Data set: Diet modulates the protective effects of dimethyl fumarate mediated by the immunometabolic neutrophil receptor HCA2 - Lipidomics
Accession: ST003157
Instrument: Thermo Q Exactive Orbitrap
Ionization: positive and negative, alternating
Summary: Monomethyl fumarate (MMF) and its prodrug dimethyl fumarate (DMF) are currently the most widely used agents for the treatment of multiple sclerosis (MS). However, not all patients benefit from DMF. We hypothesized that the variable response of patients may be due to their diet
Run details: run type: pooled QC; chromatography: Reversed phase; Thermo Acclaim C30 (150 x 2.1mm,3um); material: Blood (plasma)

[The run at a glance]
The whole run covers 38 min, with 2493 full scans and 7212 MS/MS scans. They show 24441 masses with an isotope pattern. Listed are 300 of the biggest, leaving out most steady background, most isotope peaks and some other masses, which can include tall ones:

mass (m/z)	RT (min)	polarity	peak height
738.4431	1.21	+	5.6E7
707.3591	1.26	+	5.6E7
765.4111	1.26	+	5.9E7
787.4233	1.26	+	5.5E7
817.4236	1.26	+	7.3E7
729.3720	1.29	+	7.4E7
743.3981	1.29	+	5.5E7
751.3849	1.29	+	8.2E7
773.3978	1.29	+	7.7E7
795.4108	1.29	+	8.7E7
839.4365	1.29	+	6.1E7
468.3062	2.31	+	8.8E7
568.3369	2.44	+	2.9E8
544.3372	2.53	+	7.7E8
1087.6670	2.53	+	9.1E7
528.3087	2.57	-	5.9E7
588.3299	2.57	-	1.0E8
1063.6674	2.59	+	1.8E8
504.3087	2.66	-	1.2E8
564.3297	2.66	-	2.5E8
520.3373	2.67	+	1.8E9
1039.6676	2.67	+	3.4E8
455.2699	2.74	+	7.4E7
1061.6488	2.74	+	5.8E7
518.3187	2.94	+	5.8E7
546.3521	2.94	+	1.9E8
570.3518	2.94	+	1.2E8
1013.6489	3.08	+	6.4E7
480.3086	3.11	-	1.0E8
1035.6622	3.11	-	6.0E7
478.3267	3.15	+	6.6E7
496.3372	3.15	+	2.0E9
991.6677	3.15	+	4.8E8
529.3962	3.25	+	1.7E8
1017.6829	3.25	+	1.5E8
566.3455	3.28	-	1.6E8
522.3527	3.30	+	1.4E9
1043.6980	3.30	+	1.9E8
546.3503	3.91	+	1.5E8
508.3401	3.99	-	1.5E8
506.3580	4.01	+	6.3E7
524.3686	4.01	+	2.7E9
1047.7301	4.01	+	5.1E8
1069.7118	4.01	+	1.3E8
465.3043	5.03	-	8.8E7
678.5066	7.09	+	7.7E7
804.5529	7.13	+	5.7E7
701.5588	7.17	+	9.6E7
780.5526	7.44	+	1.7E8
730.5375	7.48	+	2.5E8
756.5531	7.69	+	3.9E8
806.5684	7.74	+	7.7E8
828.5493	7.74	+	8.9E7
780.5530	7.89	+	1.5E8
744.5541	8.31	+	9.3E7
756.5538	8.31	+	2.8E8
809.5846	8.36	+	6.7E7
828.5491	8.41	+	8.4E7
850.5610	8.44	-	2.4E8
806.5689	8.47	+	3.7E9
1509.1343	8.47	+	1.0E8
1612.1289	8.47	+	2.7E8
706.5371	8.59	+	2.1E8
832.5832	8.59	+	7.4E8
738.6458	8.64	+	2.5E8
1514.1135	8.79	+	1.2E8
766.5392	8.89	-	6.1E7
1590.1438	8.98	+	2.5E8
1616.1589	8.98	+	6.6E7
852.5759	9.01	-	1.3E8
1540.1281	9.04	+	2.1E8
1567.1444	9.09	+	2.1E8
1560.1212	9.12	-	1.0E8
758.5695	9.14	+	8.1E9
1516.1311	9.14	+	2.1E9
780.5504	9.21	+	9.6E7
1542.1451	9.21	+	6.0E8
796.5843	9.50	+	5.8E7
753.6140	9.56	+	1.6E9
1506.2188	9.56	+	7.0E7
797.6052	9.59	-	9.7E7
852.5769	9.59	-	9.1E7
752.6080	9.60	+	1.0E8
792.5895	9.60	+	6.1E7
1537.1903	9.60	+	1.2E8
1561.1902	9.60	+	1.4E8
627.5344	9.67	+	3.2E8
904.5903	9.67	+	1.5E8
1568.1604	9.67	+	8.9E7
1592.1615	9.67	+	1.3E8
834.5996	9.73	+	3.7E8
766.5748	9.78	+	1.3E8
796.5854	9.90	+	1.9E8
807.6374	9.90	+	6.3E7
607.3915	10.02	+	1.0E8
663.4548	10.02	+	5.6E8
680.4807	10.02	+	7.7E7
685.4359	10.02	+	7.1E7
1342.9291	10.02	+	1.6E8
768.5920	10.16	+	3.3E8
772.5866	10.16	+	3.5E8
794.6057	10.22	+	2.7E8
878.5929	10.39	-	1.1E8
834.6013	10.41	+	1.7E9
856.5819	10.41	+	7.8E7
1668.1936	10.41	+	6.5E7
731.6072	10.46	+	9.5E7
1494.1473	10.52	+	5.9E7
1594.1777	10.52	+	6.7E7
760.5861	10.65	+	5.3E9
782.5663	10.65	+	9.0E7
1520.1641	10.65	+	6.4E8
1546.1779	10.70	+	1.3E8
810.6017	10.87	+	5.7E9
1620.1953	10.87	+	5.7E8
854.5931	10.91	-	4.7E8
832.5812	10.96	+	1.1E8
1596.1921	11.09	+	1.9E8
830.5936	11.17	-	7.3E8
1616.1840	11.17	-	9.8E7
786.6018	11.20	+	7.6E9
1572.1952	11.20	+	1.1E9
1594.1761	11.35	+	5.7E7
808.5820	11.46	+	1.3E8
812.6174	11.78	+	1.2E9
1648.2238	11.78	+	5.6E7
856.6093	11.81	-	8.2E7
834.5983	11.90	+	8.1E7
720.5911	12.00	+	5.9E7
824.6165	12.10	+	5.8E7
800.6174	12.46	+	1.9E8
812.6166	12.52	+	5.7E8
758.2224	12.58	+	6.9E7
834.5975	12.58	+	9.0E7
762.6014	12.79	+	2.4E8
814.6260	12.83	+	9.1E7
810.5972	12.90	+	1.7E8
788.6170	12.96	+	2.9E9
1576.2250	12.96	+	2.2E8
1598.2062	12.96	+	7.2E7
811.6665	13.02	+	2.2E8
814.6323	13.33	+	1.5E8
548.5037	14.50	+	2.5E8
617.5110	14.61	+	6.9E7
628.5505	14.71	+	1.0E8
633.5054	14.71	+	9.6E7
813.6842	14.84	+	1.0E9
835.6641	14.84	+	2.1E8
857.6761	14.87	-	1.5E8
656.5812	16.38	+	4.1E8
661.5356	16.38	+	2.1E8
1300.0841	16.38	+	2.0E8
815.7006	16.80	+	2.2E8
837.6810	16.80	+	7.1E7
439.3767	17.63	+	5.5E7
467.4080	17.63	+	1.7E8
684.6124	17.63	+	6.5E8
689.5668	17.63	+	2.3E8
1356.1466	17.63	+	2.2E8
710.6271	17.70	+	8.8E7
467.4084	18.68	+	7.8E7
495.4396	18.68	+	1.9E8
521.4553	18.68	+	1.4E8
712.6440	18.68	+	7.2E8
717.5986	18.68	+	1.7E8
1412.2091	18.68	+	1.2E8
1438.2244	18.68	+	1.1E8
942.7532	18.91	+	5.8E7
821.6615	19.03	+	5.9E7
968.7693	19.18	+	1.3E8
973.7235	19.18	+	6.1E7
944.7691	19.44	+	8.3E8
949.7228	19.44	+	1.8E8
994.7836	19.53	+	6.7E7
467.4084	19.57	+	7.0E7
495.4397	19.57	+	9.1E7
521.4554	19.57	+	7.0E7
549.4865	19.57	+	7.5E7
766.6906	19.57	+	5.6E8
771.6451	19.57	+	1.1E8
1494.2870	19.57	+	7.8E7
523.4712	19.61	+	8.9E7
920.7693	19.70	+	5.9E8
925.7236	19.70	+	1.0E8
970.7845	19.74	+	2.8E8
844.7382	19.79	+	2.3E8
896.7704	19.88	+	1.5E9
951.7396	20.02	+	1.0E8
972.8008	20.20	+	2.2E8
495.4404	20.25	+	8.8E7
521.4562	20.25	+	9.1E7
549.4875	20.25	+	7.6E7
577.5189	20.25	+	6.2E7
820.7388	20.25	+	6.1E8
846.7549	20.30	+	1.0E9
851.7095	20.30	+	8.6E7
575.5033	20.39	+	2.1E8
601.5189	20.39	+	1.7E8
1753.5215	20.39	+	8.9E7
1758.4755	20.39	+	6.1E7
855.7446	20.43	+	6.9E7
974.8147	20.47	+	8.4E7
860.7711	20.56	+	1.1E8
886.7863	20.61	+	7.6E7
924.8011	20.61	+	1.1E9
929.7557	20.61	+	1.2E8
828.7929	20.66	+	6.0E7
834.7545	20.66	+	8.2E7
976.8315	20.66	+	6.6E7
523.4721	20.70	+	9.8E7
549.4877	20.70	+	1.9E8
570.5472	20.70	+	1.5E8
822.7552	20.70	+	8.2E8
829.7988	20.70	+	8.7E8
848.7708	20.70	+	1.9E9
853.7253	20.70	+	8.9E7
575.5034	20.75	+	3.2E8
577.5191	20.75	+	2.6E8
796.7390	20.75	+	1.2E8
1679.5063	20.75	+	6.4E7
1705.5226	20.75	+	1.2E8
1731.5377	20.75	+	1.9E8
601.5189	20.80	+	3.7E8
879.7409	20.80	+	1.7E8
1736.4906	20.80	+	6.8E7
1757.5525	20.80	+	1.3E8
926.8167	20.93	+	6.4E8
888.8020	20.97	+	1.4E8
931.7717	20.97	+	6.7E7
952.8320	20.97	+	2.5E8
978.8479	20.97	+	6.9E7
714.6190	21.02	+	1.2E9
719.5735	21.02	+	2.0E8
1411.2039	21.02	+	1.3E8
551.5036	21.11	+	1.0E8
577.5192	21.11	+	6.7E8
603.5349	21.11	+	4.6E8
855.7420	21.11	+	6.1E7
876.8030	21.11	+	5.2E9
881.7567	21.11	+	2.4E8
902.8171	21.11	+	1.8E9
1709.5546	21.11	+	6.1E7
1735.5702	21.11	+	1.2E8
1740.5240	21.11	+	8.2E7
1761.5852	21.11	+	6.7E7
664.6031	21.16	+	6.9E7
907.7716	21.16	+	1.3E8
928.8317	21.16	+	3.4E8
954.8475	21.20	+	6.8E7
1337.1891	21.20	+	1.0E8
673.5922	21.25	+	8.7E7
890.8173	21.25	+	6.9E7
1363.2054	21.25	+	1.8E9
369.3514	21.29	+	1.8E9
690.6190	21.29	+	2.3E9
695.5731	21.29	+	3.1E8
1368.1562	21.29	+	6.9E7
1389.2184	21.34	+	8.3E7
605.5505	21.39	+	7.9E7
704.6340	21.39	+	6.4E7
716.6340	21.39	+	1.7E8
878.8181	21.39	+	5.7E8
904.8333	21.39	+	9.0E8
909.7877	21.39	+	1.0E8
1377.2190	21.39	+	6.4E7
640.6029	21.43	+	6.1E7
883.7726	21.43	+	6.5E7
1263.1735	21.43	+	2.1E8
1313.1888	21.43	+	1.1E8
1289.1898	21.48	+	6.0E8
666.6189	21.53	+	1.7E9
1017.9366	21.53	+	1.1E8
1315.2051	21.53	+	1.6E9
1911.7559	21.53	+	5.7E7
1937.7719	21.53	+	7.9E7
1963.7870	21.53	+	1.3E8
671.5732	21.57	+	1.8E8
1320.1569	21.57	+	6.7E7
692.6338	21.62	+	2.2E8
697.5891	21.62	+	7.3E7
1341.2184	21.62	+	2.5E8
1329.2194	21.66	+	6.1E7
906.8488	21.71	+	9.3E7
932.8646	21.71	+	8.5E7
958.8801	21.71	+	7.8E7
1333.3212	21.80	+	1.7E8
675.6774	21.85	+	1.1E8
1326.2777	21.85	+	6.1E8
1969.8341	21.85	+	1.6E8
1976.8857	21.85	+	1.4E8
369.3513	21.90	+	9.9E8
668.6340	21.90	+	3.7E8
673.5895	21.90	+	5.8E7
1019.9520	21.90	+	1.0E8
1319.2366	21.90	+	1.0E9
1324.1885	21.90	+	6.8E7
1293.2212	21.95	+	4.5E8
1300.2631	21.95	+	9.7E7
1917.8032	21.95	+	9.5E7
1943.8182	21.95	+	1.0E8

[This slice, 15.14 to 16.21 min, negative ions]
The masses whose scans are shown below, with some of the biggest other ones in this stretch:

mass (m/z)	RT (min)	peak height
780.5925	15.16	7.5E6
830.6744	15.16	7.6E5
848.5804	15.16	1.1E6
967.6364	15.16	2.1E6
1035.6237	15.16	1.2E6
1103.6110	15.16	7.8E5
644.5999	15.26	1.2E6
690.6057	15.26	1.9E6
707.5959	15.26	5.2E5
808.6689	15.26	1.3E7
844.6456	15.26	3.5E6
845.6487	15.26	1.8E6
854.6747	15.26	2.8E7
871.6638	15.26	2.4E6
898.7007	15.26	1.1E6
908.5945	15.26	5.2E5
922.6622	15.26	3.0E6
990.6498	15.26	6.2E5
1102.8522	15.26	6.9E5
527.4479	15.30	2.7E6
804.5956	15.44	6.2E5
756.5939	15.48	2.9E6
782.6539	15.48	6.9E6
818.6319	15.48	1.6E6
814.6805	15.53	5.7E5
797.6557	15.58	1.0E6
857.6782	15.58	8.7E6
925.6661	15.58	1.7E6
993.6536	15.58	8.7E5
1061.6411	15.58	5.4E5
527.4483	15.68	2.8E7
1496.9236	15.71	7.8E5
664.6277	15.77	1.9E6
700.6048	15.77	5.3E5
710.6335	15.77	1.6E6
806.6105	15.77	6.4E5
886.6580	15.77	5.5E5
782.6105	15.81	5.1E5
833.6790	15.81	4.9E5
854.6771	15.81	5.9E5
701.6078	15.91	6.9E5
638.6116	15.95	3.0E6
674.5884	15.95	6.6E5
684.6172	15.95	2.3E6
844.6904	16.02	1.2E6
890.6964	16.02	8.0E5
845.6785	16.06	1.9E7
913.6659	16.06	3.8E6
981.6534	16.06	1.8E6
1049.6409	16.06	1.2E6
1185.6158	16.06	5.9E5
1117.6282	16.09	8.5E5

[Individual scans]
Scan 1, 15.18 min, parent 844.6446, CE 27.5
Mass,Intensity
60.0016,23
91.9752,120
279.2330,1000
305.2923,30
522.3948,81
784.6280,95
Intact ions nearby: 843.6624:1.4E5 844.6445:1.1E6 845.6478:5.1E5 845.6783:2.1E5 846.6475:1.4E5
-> Likely the lipid PC O-38:2 (C46H90NO7P, [M+HCOO]-).
Peaks:
  279.2330 = C18H31O2-
  522.3948 = C27H57NO6P-
  784.6280 = C45H87NO7P- (C2H4O2 lost)

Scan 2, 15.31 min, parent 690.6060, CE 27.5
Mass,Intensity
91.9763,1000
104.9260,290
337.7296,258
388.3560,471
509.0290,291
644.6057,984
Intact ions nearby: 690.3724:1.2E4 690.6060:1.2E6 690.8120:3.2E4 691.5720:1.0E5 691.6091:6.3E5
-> Tentative composition C43H80NO5-.
Peaks:
  644.6057 = C42H78NO3- (CH2O2 lost)

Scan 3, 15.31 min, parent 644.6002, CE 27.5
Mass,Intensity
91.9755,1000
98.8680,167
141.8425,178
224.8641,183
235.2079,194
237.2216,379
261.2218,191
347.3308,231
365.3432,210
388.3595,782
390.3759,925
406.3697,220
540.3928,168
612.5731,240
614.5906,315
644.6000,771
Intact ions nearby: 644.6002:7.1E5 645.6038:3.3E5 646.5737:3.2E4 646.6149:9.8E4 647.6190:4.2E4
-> Appears at about the same time as scan 2, and the two masses fit one molecule, C42H79NO3, as [M+HCOO]- there and [M-H]- here. That would make the ion C42H78NO3-.
Peaks:
  235.2079 = C16H27O-
  261.2218 = C18H29O-
  365.3432 = C24H45O2-
  388.3595 = C26H46NO-
  390.3759 = C26H48NO-
  406.3697 = C26H48NO2-
  612.5731 = C41H74NO2- (CH4O lost)
  614.5906 = C41H76NO2- (CH2O lost)
  644.6000 = precursor

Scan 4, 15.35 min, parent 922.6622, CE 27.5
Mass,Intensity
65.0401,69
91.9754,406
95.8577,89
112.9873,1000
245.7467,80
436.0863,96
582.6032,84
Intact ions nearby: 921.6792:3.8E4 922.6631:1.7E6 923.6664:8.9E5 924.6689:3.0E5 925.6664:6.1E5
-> Ion formula C50H91F3NO10-; adduct and structure open. This ion alone may not settle the call.

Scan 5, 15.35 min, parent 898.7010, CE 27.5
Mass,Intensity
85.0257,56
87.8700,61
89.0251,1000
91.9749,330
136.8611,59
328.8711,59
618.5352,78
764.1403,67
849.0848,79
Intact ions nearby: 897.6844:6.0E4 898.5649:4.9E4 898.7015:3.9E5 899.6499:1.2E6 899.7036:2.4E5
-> Tentatively the lipid HexCer 43:2;O3 (C49H93NO9, [M+CH3COO]-).
Peaks:
  89.0251 = C3H5O3-
  618.5352 = C35H72NO7-

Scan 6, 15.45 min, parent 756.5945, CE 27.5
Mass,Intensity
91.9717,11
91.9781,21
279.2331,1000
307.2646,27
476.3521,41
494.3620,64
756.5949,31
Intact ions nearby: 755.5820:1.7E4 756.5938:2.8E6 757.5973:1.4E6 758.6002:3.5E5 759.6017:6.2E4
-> Ion C43H83NO7P-, likely [M-H]- of C43H84NO7P; structure open. Likely class: Glycerophospholipids.
Peaks:
  279.2331 = C18H31O2-
  476.3521 = C25H51NO5P-
  494.3620 = C25H53NO6P-
  756.5949 = precursor

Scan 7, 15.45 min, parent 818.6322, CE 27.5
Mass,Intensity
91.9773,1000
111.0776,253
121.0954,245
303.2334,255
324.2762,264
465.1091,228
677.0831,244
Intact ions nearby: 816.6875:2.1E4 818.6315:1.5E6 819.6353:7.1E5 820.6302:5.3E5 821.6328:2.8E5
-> Ion formula C46H89ClNO8-; adduct and structure open. This ion alone may not settle the call. Much of the strong signal is not assigned to this ion.

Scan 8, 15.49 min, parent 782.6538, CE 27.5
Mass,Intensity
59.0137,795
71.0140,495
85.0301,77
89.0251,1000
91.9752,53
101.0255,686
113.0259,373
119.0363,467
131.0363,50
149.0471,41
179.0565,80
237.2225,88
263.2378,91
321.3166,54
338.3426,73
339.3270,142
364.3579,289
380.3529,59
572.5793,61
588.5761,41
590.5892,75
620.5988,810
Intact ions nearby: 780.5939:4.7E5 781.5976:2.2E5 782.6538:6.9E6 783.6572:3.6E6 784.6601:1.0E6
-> [M-H]- of HexCer 40:1;O2, C46H89NO8.
Peaks:
  59.0137 = C2H3O2-
  71.0140 = C3H3O2-
  85.0301 = C4H5O2-
  89.0251 = C3H5O3-
  101.0255 = C4H5O3-
  113.0259 = C5H5O3-
  119.0363 = C4H7O4-
  131.0363 = C5H7O4-
  149.0471 = C5H9O5-
  179.0565 = C6H11O6-
  237.2225 = C16H29O-
  263.2378 = C18H31O-
  321.3166 = C22H41O-
  338.3426 = C22H44NO-
  339.3270 = C22H43O2-
  364.3579 = C24H46NO-
  380.3529 = C24H46NO2-
  572.5793 = C39H74NO-
  588.5761 = C39H74NO2-
  590.5892 = C39H76NO2-
  620.5988 = C40H78NO3-

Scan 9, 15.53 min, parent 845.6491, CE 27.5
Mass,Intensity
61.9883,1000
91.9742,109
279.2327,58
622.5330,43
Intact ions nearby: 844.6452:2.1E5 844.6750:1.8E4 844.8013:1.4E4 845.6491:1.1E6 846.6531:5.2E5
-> Tentative composition C47H91NO9P-. Likely class: Glycerophospholipids. What was isolated is the M+1 isotope of that ion.

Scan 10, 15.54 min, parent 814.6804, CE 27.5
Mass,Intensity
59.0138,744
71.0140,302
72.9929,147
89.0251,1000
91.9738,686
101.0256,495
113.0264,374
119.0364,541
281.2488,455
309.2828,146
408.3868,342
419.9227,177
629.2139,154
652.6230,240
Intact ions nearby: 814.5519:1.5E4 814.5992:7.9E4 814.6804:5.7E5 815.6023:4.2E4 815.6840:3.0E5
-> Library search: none. No formula scored well. By mass alone: 101.0256 C4H5O3-, 89.0251 C3H5O3-, 72.9929 C2HO3-, 71.0140 C3H3O2-, 59.0138 C2H3O2-. Commonly read as 89.0251 (lactate), though other structures fit.

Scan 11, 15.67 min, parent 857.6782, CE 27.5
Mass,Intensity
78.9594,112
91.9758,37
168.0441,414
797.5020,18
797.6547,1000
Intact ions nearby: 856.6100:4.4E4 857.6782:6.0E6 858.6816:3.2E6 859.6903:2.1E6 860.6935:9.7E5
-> SM 42:2;O2, C47H93N2O6P, [M+HCOO]-; sphingomyelin by its class-specific fragments.
Peaks:
  78.9594 = O3P-
  168.0441 = C4H11NO4P-
  797.6547 = C46H90N2O6P- (C2H4O2 lost)

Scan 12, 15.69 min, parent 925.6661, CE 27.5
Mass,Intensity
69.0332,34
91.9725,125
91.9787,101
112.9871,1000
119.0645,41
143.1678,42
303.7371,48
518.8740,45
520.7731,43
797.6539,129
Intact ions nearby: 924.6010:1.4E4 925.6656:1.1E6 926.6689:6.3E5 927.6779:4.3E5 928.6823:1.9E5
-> Appears at about the same time as scan 11, and together they fit one molecule, C47H93N2O6P, as [M+HCOO]- there and [M+HCOO+HCOONa]- here. The ion is then C49H95N2NaO10P-.
Peaks:
  112.9871 = C2H2NaO4-

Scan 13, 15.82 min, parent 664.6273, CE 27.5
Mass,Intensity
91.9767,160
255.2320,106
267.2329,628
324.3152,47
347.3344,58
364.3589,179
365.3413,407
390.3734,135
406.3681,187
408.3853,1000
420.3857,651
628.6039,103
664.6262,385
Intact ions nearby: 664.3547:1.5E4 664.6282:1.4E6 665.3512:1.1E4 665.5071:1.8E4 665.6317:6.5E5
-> Tentatively the lipid Cer 42:1;O3 (C42H83NO4, [M-H]-).
Peaks:
  267.2329 = C17H31O2-
  347.3344 = C24H43O-
  364.3589 = C24H46NO-
  390.3734 = C26H48NO-
  406.3681 = C26H48NO2-
  408.3853 = C26H50NO2-
  420.3857 = C27H50NO2-
  628.6039 = C42H78NO2- (2 H2O lost)
  664.6262 = precursor

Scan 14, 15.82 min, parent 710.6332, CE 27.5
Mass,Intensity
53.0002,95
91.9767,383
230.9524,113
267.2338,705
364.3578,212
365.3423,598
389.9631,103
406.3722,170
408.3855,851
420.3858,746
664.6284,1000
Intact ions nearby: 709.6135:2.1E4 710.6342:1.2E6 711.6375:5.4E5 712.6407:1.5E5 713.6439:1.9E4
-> Elutes with scan 13, and the two masses fit one molecule, C42H83NO4, as [M-H]- there and [M+HCOO]- here. The ion is then C43H84NO6-.
Peaks:
  267.2338 = C17H31O2-
  364.3578 = C24H46NO-
  365.3423 = C24H45O2-
  406.3722 = C26H48NO2-
  408.3855 = C26H50NO2-
  420.3858 = C27H50NO2-
  664.6284 = C42H82NO4- (CH2O2 lost)

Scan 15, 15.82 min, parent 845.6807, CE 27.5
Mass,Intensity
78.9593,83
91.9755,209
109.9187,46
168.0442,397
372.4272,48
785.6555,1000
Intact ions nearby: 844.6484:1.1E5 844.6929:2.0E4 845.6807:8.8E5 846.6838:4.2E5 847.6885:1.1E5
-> Ion C47H94N2O8P-, likely [M+HCOO]- of C46H93N2O6P; structure open. Likely class: Sphingolipids.
Peaks:
  78.9593 = O3P-
  168.0442 = C4H11NO4P-
  785.6555 = C45H90N2O6P- (C2H4O2 lost)

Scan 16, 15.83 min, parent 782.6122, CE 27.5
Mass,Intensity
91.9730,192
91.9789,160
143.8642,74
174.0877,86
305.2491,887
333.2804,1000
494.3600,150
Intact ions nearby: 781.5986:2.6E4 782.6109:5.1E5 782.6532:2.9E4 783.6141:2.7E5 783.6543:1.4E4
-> Ion C45H85NO7P-, likely [M-H]- of C45H86NO7P; structure open. Likely class: Glycerophospholipids.
Peaks:
  305.2491 = C20H33O2-
  333.2804 = C22H37O2-
  494.3600 = C25H53NO6P-

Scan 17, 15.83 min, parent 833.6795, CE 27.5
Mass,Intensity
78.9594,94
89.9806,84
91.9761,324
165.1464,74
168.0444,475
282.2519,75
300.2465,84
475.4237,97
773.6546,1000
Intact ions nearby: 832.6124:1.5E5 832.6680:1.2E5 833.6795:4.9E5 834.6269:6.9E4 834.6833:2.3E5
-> SM 40:0;O2, C45H93N2O6P, [M+HCOO]-; sphingomyelin by its class-specific fragments. Only the total of carbons and double bonds is known.
Peaks:
  78.9594 = O3P-
  168.0444 = C4H11NO4P-
  773.6546 = C44H90N2O6P- (C2H4O2 lost)

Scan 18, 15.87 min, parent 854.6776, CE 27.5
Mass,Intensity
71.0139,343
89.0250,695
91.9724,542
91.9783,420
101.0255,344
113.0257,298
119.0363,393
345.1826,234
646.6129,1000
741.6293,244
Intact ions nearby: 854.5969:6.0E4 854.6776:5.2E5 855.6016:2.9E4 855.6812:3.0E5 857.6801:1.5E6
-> Tentative composition C49H92NO10-. This scan alone may not settle the call.
Peaks:
  71.0139 = C3H3O2-
  89.0250 = C3H5O3-
  101.0255 = C4H5O3-
  113.0257 = C5H5O3-
  119.0363 = C4H7O4-
  345.1826 = C16H27NO7-•
  646.6129 = C42H80NO3-
  741.6293 = C44H85O8-

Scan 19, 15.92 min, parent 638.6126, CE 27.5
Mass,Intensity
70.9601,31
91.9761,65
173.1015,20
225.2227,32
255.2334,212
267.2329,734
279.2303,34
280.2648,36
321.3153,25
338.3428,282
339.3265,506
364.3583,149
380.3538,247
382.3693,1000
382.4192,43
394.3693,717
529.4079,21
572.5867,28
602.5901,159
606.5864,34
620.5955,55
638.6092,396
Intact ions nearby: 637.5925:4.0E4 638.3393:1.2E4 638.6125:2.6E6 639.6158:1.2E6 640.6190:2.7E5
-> Tentatively the lipid Cer 40:0;O3 (C40H81NO4, [M-H]-). This ion alone may not settle the call.
Peaks:
  255.2334 = C16H31O2-
  267.2329 = C17H31O2-
  338.3428 = C22H44NO-
  339.3265 = C22H43O2-
  364.3583 = C24H46NO-
  380.3538 = C24H46NO2-
  382.3693 = C24H48NO2-
  394.3693 = C25H48NO2-
  602.5901 = C40H76NO2- (2 H2O lost)
  638.6092 = precursor

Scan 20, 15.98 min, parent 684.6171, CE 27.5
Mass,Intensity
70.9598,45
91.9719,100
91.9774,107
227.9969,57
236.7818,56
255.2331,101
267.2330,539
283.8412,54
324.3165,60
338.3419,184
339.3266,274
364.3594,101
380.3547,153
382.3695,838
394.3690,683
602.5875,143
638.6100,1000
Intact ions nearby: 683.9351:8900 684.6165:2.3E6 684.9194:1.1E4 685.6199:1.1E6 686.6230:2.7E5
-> Comes out with scan 19, and the two masses fit one molecule, C40H81NO4, as [M-H]- there and [M+HCOO]- here. The ion is then C41H82NO6-.
Peaks:
  255.2331 = C16H31O2-
  267.2330 = C17H31O2-
  338.3419 = C22H44NO-
  339.3266 = C22H43O2-
  364.3594 = C24H46NO-
  380.3547 = C24H46NO2-
  382.3695 = C24H48NO2-
  394.3690 = C25H48NO2-
  602.5875 = C40H76NO2-
  638.6100 = C40H80NO4- (CH2O2 lost)

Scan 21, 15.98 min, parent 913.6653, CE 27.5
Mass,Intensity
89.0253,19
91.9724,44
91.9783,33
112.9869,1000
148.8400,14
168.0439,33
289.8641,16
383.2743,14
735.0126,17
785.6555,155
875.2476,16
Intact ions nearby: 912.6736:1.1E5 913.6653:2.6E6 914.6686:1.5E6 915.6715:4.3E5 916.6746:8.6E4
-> Elutes with scan 15, and together they fit one molecule, C46H93N2O6P, as [M+HCOO]- there and [M+HCOO+HCOONa]- here. That would make the ion C48H95N2NaO10P-.
Peaks:
  112.9869 = C2H2NaO4-

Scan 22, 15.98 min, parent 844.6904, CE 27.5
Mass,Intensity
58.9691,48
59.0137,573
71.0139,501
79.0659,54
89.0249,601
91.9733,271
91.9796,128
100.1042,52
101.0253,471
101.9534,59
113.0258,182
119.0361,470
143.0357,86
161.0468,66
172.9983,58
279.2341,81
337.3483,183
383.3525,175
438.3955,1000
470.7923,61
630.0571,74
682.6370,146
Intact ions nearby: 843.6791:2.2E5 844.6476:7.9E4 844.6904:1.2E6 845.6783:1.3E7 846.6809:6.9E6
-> Ion C48H94NO10-, likely [M-H]- of C48H95NO10; structure open.
Peaks:
  59.0137 = C2H3O2-
  71.0139 = C3H3O2-
  89.0249 = C3H5O3-
  101.0253 = C4H5O3-
  113.0258 = C5H5O3-
  119.0361 = C4H7O4-
  143.0357 = C6H7O4-
  161.0468 = C6H9O5-
  279.2341 = C18H31O2-
  337.3483 = C23H45O-
  383.3525 = C24H47O3-
  438.3955 = C27H52NO3-
  682.6370 = C42H84NO5-

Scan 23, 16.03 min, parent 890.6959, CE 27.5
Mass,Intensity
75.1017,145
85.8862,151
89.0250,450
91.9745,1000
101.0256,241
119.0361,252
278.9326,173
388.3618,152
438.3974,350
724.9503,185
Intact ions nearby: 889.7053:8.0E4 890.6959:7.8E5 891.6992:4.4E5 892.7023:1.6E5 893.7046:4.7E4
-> Comes out with scan 22, and the two masses fit one molecule, C48H95NO10, as [M-H]- there and [M+HCOO]- here. That would make the ion C49H96NO12-.
Peaks:
  89.0250 = C3H5O3-
  101.0256 = C4H5O3-
  119.0361 = C4H7O4-
  388.3618 = C26H46NO-
  438.3974 = C27H52NO3-

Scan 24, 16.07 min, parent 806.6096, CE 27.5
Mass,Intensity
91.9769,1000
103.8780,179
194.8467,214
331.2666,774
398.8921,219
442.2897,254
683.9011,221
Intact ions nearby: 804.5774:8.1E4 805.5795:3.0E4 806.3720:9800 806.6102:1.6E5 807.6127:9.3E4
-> Tentative composition C47H85NO7P-. This scan alone may not settle the call. Much of the strong signal is not assigned to this ion.

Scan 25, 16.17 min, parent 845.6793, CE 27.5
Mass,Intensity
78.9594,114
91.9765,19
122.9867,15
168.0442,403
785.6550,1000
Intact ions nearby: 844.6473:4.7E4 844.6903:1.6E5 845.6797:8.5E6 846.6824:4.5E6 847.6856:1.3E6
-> Level 3: SM 41:1;O2 | C46H93N2O6P | [M+HCOO]-.
Peaks:
  78.9594 = O3P-
  168.0442 = C4H11NO4P-
  785.6550 = C45H90N2O6P- (C2H4O2 lost)

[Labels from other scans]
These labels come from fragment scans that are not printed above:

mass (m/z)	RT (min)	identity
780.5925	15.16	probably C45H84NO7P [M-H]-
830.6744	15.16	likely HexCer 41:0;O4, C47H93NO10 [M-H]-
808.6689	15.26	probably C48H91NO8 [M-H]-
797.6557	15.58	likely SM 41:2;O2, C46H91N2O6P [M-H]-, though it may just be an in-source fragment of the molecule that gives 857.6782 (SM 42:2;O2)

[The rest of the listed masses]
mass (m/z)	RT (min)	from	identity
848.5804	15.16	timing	probably [M-H+HCOONa]- of the molecule that gives 780.5925 (C45H84NO7P)
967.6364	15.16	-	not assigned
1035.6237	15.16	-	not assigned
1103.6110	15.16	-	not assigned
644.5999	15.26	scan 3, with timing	probably [M-H]- of the molecule that gives 690.6057 (tentatively C42H79NO3)
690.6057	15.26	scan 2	tentatively C43H80NO5-, which with 644.5999 and 707.5959 fits [M+HCOO]- of C42H79NO3
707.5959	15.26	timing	probably [M+NO3]- of the molecule that gives 690.6057 (tentatively C42H79NO3)
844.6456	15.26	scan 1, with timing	likely PC O-38:2, C46H90NO7P [M+HCOO]-, though it may just be [M+Cl]- of the molecule that gives 808.6689 (C48H91NO8)
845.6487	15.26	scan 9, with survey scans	probably an isotope peak of 844.6456
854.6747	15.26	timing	probably [M+HCOO]- of the molecule that gives 808.6689 (C48H91NO8)
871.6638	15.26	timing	probably [M+NO3]- of the molecule that gives 808.6689 (C48H91NO8)
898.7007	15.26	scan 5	tentatively HexCer 43:2;O3, C49H93NO9 [M+CH3COO]-
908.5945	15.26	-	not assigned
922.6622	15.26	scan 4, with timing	probably [M+CF3COO]- of the molecule that gives 808.6689 (C48H91NO8)
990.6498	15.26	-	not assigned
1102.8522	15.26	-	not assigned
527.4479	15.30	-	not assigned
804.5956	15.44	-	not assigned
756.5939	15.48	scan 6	probably C43H84NO7P [M-H]-
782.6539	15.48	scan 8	HexCer 40:1;O2, C46H89NO8 [M-H]-
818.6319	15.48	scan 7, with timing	probably [M+Cl]- of the molecule that gives 782.6539 (HexCer 40:1;O2)
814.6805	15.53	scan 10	not assigned
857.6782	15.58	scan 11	SM 42:2;O2, C47H93N2O6P [M+HCOO]-
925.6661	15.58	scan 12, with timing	probably [M+HCOO+HCOONa]- of the molecule that gives 857.6782 (SM 42:2;O2)
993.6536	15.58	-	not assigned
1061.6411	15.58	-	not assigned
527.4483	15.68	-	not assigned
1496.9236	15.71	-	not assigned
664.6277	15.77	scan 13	tentatively Cer 42:1;O3, C42H83NO4 [M-H]-
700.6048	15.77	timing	probably [M+Cl]- of the molecule that gives 664.6277 (tentatively Cer 42:1;O3)
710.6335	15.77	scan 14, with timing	probably [M+HCOO]- of the molecule that gives 664.6277 (tentatively Cer 42:1;O3)
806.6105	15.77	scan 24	tentatively C47H85NO7P- (the spectrum may be mixed)
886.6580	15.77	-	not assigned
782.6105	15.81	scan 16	probably C45H86NO7P [M-H]-
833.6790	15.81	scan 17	SM 40:0;O2, C45H93N2O6P [M+HCOO]-
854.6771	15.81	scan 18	tentatively C49H92NO10-
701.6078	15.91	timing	probably [M+NO3]- of the molecule that gives 638.6116 (tentatively Cer 40:0;O3)
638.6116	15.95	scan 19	tentatively Cer 40:0;O3, C40H81NO4 [M-H]-
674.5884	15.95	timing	probably [M+Cl]- of the molecule that gives 638.6116 (tentatively Cer 40:0;O3)
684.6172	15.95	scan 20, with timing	probably [M+HCOO]- of the molecule that gives 638.6116 (tentatively Cer 40:0;O3)
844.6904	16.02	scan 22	probably C48H95NO10 [M-H]-
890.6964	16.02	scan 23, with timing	probably [M+HCOO]- of the molecule that gives 844.6904 (C48H95NO10)
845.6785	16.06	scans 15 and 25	SM 41:1;O2, C46H93N2O6P [M+HCOO]-
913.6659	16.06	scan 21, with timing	probably [M+HCOO+HCOONa]- of the molecule that gives 845.6785 (SM 41:1;O2)
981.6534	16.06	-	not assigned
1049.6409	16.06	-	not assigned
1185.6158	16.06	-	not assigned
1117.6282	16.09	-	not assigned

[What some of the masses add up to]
- At 15.16 min, 2 masses probably come from one molecule, C45H84NO7P: 780.5925 [M-H]- and 848.5804 [M-H+HCOONa]-.
- At 15.26 min, 4 masses probably come from one molecule, C48H91NO8: 808.6689 [M-H]-, 854.6747 [M+HCOO]-, 871.6638 [M+NO3]- and 922.6622 [M+CF3COO]-.
- At 15.26 min, 3 masses probably come from one molecule, C42H79NO3: 690.6057 [M+HCOO]-, 644.5999 [M-H]- and 707.5959 [M+NO3]-.
- At 15.48 min, 2 masses probably come from one molecule, HexCer 40:1;O2 (C46H89NO8): 782.6539 [M-H]- and 818.6319 [M+Cl]-.
- At 15.58 min, 2 masses probably come from one molecule, SM 42:2;O2 (C47H93N2O6P): 857.6782 [M+HCOO]- and 925.6661 [M+HCOO+HCOONa]-.
- At 15.77 min, 3 masses probably come from one molecule, tentatively Cer 42:1;O3 (C42H83NO4): 664.6277 [M-H]-, 710.6335 [M+HCOO]- and 700.6048 [M+Cl]-.
- At 15.95 min, 4 masses probably come from one molecule, tentatively Cer 40:0;O3 (C40H81NO4): 638.6116 [M-H]-, 684.6172 [M+HCOO]-, 674.5884 [M+Cl]- and 701.6078 [M+NO3]-.
- At 16.02 min, 2 masses probably come from one molecule, C48H95NO10: 844.6904 [M-H]- and 890.6964 [M+HCOO]-.
- At 16.06 min, 2 masses probably come from one molecule, SM 41:1;O2 (C46H93N2O6P): 845.6785 [M+HCOO]- and 913.6659 [M+HCOO+HCOONa]-.